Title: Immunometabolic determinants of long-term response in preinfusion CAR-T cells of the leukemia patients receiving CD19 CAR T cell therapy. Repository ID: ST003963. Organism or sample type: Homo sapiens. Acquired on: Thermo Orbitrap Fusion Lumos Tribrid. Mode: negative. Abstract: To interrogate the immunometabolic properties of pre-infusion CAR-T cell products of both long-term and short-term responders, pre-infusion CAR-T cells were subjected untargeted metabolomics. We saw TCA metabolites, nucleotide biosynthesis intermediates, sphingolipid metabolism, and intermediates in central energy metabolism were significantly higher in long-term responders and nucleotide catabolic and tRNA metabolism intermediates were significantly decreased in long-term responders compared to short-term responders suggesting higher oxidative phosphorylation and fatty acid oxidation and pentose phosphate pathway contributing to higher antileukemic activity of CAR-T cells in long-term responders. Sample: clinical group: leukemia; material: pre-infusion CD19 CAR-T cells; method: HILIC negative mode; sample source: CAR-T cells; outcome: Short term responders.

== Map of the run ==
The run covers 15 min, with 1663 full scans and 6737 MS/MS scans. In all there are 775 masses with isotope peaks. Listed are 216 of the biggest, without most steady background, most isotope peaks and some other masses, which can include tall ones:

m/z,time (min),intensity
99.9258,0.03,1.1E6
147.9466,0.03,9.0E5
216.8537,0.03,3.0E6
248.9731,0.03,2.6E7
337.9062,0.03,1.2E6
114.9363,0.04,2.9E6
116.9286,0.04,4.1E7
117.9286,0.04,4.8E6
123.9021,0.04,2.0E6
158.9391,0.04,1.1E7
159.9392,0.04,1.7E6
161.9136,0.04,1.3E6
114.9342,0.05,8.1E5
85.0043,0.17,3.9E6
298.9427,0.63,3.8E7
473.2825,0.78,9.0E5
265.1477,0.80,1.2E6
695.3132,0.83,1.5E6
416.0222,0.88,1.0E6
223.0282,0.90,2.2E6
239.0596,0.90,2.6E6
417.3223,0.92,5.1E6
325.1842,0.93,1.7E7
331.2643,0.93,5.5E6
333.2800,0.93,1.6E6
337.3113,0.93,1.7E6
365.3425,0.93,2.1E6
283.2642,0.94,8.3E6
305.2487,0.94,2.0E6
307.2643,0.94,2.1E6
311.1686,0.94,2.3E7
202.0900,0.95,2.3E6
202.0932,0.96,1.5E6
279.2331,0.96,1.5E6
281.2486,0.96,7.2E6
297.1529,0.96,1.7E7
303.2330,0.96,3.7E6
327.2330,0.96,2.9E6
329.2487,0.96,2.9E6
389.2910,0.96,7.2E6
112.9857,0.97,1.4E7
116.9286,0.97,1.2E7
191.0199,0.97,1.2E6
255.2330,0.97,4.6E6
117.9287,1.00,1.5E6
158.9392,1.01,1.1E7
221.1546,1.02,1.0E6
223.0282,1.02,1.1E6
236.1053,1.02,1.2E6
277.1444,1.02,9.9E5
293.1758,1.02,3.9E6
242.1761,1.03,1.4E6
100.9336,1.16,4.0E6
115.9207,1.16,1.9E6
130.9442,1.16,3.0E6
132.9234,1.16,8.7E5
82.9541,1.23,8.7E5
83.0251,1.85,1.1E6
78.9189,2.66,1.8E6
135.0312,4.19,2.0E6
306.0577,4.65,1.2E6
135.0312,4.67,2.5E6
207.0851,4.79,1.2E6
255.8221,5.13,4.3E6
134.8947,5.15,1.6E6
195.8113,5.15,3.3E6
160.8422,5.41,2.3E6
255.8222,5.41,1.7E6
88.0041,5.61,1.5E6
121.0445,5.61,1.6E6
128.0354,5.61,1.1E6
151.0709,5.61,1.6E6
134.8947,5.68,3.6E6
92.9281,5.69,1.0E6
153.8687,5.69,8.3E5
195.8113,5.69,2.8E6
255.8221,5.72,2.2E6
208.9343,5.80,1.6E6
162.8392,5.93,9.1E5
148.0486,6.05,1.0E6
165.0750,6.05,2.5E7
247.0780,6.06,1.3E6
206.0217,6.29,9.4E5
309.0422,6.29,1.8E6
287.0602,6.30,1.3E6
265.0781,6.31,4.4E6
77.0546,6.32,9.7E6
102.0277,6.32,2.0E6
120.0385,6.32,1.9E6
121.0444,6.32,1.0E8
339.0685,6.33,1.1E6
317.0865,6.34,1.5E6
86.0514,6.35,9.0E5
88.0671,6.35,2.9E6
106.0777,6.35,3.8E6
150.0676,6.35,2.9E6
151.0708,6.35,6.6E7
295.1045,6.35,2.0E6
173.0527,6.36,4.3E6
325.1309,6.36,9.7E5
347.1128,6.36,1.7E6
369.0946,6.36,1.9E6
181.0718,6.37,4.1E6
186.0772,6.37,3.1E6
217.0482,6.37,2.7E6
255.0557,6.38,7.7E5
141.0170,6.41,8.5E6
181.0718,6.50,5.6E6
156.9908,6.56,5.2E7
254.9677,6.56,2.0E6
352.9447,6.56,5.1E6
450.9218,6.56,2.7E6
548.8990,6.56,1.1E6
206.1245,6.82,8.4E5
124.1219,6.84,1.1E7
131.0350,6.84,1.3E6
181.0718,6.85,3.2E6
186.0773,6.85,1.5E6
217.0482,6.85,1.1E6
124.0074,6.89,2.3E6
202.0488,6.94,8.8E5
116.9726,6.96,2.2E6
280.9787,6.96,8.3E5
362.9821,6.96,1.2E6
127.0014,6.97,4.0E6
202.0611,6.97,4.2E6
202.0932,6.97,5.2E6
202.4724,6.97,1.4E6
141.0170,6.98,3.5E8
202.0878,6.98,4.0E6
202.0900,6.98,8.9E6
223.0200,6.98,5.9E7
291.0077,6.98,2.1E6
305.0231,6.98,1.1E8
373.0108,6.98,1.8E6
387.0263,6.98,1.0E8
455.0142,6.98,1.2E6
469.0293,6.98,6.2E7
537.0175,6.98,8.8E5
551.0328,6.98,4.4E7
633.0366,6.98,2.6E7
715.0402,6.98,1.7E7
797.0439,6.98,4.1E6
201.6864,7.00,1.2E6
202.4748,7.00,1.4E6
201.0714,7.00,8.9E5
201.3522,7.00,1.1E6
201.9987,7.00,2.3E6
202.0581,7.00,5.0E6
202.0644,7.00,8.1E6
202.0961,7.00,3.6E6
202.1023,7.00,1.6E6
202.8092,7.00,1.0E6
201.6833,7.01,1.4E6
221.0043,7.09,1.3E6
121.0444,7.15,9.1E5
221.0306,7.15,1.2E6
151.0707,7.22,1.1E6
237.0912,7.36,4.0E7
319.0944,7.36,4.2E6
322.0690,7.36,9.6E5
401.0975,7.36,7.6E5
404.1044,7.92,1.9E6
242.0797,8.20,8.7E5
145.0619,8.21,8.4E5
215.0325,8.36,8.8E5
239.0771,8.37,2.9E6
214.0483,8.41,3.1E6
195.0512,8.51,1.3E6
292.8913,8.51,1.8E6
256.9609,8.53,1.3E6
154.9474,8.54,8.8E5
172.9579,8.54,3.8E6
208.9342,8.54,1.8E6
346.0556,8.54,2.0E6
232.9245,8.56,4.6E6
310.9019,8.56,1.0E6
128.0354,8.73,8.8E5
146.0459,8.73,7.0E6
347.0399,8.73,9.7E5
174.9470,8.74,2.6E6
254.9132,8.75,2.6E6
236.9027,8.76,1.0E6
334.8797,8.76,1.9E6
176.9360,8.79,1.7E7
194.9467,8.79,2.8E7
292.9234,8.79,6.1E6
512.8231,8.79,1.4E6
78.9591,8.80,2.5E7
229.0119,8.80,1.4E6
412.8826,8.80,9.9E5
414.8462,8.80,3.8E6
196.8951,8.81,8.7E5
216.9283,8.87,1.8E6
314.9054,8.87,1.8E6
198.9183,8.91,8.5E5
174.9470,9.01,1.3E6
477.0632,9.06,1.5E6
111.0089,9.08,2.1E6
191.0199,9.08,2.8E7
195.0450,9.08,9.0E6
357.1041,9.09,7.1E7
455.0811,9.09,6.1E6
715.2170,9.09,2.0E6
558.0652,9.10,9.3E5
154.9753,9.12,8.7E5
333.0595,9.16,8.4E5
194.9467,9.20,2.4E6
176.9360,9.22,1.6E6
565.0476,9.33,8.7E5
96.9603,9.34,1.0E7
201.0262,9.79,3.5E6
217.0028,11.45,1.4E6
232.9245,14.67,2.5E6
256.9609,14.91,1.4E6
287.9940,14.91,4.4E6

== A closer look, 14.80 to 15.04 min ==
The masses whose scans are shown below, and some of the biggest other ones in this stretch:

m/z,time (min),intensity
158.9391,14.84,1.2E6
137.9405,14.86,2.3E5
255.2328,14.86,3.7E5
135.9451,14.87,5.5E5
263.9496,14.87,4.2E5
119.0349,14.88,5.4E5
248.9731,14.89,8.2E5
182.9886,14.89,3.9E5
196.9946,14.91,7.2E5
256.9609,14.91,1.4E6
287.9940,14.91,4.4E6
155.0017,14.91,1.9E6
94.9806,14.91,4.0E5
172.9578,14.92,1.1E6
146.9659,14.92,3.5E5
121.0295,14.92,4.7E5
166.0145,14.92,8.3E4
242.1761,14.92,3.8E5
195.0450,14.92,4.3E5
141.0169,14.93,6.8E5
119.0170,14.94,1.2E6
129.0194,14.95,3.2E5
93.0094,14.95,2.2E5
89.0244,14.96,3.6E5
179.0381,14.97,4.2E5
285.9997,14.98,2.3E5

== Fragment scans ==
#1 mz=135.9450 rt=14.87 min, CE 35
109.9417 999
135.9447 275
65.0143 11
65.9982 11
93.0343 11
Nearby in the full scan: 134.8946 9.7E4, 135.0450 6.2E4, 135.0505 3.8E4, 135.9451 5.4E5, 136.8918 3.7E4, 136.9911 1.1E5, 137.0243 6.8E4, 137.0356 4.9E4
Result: Reads as inorganic or metal-containing ion. This scan alone may not settle the call. (p = 0.78)

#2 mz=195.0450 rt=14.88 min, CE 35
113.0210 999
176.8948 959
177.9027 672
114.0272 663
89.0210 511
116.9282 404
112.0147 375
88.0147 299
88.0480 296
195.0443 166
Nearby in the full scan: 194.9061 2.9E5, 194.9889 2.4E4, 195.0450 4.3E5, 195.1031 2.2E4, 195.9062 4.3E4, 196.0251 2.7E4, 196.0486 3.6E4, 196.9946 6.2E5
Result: Tentative composition C5H11N2O4S-. The call may need more than this one scan. Much of the strong signal is not assigned to this ion.

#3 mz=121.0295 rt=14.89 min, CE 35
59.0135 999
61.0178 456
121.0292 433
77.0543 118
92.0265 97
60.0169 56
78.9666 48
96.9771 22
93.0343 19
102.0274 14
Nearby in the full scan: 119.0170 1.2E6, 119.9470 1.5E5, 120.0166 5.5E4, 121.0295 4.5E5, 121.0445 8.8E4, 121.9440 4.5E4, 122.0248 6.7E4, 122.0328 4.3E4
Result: C7H5O2-; most likely C7H6O2 as [M-H]-. No structure assigned.

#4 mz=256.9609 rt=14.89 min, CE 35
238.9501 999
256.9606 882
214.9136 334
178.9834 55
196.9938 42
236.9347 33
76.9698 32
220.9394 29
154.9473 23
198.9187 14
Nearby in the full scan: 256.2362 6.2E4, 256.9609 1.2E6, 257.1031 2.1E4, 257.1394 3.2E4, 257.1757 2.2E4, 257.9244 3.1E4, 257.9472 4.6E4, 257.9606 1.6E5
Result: Reads as inorganic or metal-containing ion. (p = 0.80)

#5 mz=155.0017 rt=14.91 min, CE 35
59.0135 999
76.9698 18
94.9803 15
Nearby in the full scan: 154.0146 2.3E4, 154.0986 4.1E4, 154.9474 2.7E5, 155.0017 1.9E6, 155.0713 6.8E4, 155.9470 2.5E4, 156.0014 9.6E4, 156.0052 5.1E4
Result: Tentative composition C3H7O5S-. The call may need more than this one scan. (p = 0.84).
Fragment ions:
- 59.0135: C2H3O2- (CH4O3S lost)
Possible structures for C3H8O5S [M-H]- (probability):
- LLQ, O=S(=O)(O)CC(O)CO, p=0.45
- 2,2-dihydroxypropane-1-sulfonic acid, CC(O)(O)CS(=O)(=O)O, p=0.03
- something else, p=0.52

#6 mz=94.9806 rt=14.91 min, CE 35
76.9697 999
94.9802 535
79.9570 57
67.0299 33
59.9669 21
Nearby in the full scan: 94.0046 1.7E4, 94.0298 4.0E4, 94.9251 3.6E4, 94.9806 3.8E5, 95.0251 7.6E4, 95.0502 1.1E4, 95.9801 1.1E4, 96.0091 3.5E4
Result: Reads as inorganic or metal-containing ion. (p = 0.80)

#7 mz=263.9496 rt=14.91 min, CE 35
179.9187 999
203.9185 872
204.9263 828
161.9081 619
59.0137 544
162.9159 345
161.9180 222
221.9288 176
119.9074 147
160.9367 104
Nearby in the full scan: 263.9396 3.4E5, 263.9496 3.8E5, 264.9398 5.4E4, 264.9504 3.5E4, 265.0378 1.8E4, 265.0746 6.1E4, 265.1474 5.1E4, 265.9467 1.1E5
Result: Reads as inorganic or metal-containing ion. (p = 0.80)

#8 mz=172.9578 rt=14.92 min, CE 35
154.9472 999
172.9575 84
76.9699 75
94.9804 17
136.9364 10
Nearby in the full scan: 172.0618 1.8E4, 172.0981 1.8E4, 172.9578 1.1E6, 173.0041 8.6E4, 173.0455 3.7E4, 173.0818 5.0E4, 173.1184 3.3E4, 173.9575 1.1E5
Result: Reads as inorganic or metal-containing ion. (p = 0.80)

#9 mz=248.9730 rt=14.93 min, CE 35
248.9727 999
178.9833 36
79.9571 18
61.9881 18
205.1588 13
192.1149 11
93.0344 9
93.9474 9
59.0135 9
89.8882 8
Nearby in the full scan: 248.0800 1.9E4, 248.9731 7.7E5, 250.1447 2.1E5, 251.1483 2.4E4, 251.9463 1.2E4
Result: Reads as inorganic or metal-containing ion. This scan alone may not settle the call. (p = 0.78)

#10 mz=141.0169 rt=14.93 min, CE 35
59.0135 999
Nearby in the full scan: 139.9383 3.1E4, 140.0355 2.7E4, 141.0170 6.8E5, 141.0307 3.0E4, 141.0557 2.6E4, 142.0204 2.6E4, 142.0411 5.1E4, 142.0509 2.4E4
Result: C4H6NaO4-; most likely C4H8O4 as [M+Na-2H]-. No structure assigned. This ion alone may not settle the call. (p = 0.83).
Fragment ions:
- 59.0135: C2H3O2- (C2H3NaO2 lost)

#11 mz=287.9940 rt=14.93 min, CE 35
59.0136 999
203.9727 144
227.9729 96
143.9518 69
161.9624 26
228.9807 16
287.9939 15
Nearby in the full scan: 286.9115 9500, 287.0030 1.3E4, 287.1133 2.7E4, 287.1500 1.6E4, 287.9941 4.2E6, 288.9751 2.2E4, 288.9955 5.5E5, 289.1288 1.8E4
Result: By mass alone: 59.0136 C2H3O2-. Formula candidates: C8H6N3O7S-, score 0.11; C8H8N3O5P2-, score 0.10.

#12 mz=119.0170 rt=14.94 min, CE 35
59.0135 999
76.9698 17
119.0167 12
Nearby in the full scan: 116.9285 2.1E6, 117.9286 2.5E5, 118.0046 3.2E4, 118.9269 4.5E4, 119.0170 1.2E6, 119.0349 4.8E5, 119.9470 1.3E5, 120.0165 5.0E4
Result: C4H7O2S-; most likely C4H8O2S as [M-H]-. No structure assigned. (p = 0.89).
Fragment ions:
- 119.0167: C4H7O2S- (precursor)
- 59.0135: C2H3O2- (C2H4S lost)
Possible structures for C4H8O2S [M-H]- (probability):
- 3-(Methylthio)propionic acid, CSCCC(=O)O, p=0.16
- 2-sulfanylethyl acetate, CC(=O)OCCS, p=0.03
- something else, p=0.81

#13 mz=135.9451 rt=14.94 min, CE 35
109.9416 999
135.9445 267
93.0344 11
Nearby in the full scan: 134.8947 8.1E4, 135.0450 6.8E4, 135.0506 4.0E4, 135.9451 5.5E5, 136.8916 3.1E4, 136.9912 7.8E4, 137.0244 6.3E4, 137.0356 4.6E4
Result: Reads as inorganic or metal-containing ion. This scan alone may not settle the call. (p = 0.78)

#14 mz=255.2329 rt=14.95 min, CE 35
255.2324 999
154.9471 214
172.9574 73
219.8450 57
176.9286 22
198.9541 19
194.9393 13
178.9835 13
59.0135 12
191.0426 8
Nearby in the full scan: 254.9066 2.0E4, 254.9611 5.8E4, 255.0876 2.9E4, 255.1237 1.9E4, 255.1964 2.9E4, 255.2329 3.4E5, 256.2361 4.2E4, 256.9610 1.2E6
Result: Composition C16H31O2-; not identified further.

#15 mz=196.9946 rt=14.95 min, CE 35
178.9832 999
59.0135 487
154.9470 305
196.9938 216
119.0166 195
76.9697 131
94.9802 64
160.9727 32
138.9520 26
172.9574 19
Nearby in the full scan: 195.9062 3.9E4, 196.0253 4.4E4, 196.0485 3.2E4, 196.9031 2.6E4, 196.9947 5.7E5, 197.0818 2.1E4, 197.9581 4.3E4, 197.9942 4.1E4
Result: Precursor loses H2O to 178.9832, C3H6 to 154.9470. Formula candidates: C5H9O4S2-, score 0.79. If right, neutral C5H10O4S2, [M-H]-. If C5H9O4S2-: peaks explained: 178.9832 C5H7O3S2-, 154.9470 C2H3O4S2-, 119.0166 C4H7O2S-, 94.9802 CH3O3S-, 76.9697 CHO2S-, 59.0135 C2H3O2-.

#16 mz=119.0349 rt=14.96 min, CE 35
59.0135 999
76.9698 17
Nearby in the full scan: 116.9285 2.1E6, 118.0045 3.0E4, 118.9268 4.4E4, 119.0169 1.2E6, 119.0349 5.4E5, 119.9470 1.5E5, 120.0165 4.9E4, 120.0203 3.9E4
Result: Composition C4H7O4-; not identified further. (p = 1.00) The spectrum may be mixed.
Fragment ions:
- 59.0135: C2H3O2- (C2H4O2 lost)

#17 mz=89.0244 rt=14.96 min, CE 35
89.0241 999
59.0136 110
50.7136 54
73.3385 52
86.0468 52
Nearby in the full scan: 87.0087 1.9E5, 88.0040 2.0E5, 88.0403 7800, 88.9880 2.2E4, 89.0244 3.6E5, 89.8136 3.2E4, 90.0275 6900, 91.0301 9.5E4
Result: Composition C3H5O3-; not identified further. This scan alone may not settle the call.

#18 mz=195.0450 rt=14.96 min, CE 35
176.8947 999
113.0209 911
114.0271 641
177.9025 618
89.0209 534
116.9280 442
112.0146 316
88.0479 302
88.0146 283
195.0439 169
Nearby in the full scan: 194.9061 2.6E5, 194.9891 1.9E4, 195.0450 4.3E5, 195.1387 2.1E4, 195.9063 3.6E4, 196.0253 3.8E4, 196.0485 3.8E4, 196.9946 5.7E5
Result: Tentative composition C5H11N2O4S-. The call may need more than this one scan. Much of the strong signal is not assigned to this ion.

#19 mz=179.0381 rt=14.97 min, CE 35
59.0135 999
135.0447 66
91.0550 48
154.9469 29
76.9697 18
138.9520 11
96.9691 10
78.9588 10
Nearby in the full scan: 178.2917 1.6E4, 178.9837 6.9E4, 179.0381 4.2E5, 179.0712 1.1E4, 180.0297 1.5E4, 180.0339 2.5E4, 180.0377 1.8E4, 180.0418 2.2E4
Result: Tentative composition C6H11O4S-. (p = 0.54).
Fragment ions:
- 59.0135: C2H3O2-

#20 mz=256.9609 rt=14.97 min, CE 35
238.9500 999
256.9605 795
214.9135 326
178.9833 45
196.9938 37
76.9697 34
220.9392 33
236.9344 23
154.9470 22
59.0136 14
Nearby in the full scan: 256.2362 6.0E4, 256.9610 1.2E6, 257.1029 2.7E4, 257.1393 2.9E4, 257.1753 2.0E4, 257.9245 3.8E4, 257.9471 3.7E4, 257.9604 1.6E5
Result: Reads as inorganic or metal-containing ion. (p = 0.80)

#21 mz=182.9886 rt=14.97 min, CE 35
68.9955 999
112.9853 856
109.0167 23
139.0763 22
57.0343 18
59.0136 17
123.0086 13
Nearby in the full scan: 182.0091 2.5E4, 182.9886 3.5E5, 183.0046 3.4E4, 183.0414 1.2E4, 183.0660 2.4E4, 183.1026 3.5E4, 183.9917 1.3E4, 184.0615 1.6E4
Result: Composition C3HF6O2-; not identified further. (p = 0.97). Likely class: Organooxygen compounds. This scan alone may not settle the call.
Fragment ions:
- 112.9853: C2F3O2- (CHF3 lost)
- 68.9955: CF3-

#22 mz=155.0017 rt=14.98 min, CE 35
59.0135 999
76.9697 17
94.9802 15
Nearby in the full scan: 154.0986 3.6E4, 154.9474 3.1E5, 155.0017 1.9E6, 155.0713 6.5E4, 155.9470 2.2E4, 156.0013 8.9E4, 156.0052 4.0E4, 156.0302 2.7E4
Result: Tentative composition C3H7O5S-. The call may need more than this one scan. (p = 0.84).
Fragment ions:
- 59.0135: C2H3O2- (CH4O3S lost)
Possible structures for C3H8O5S [M-H]- (probability):
- LLQ, O=S(=O)(O)CC(O)CO, p=0.45
- 2,2-dihydroxypropane-1-sulfonic acid, CC(O)(O)CS(=O)(=O)O, p=0.03
- something else, p=0.52

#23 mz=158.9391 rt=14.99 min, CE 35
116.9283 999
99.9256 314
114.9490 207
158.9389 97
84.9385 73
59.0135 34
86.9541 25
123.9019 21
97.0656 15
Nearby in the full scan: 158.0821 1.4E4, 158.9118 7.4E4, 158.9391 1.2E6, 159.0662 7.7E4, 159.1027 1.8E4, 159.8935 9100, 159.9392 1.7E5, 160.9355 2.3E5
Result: Reads as inorganic or metal-containing ion. (p = 0.80)

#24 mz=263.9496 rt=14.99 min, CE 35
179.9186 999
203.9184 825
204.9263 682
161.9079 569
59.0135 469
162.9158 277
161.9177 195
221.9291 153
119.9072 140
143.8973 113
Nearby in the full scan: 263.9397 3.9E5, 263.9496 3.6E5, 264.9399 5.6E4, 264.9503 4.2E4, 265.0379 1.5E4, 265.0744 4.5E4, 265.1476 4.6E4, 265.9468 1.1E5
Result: Reads as inorganic or metal-containing ion. (p = 0.80) The spectrum may be mixed.

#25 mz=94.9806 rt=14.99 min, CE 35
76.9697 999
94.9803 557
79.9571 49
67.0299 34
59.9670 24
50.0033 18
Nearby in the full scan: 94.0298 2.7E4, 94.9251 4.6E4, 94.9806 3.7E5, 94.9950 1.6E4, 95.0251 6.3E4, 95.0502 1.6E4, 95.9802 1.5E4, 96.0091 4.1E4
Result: Reads as inorganic or metal-containing ion. (p = 0.80)

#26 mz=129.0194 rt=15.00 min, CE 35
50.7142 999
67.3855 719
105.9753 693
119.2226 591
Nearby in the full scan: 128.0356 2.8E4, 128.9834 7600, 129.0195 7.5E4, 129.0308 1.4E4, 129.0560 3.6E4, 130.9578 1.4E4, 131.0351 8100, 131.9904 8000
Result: Composition C5H5O4-; not identified further. This scan alone may not settle the call. Much of the strong signal is not assigned to this ion.

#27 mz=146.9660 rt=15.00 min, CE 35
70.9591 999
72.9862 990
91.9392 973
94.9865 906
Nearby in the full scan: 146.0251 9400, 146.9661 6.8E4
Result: Reads as inorganic or metal-containing ion. (p = 0.65)

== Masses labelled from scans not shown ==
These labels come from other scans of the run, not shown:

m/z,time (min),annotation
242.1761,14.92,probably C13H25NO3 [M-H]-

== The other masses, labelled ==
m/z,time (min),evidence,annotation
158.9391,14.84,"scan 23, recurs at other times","probably an inorganic or metal-containing ion (perhaps background, or a peak's tail)"
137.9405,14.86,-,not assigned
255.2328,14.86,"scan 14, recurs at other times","probably C16H31O2- (perhaps background, or a peak's tail)"
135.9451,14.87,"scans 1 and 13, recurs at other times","probably an inorganic or metal-containing ion (perhaps background, or a peak's tail)"
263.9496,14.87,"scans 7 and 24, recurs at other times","probably an inorganic or metal-containing ion (perhaps background, or a peak's tail)"
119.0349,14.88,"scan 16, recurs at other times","C4H7O4- (the spectrum may be mixed) (perhaps background, or a peak's tail)"
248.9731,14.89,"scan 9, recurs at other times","probably an inorganic or metal-containing ion (perhaps background, or a peak's tail)"
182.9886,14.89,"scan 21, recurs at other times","probably C3HF6O2- (perhaps background, or a peak's tail)"
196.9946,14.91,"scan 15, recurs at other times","not assigned (perhaps background, or a peak's tail)"
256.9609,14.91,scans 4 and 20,probably an inorganic or metal-containing ion
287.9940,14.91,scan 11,not assigned
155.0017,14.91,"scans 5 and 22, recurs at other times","tentatively C3H7O5S- (perhaps background, or a peak's tail)"
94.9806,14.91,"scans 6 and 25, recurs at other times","probably an inorganic or metal-containing ion (perhaps background, or a peak's tail)"
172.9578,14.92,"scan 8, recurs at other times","probably an inorganic or metal-containing ion (perhaps background, or a peak's tail)"
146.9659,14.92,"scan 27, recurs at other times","probably an inorganic or metal-containing ion (perhaps background, or a peak's tail)"
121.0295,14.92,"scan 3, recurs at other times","probably C7H6O2 [M-H]- (perhaps background, or a peak's tail)"
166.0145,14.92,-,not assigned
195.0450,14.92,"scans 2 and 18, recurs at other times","tentatively C5H11N2O4S- (the spectrum may be mixed) (perhaps background, or a peak's tail)"
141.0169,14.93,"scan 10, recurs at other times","probably C4H8O4 [M+Na-2H]- (perhaps background, or a peak's tail)"
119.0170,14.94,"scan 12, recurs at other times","probably C4H8O2S [M-H]- (perhaps background, or a peak's tail)"
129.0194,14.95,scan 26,probably C5H5O4- (the spectrum may be mixed)
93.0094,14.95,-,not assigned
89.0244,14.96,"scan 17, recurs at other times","probably C3H5O3- (perhaps background, or a peak's tail)"
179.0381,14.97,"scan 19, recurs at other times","tentatively C6H11O4S- (perhaps background, or a peak's tail)"
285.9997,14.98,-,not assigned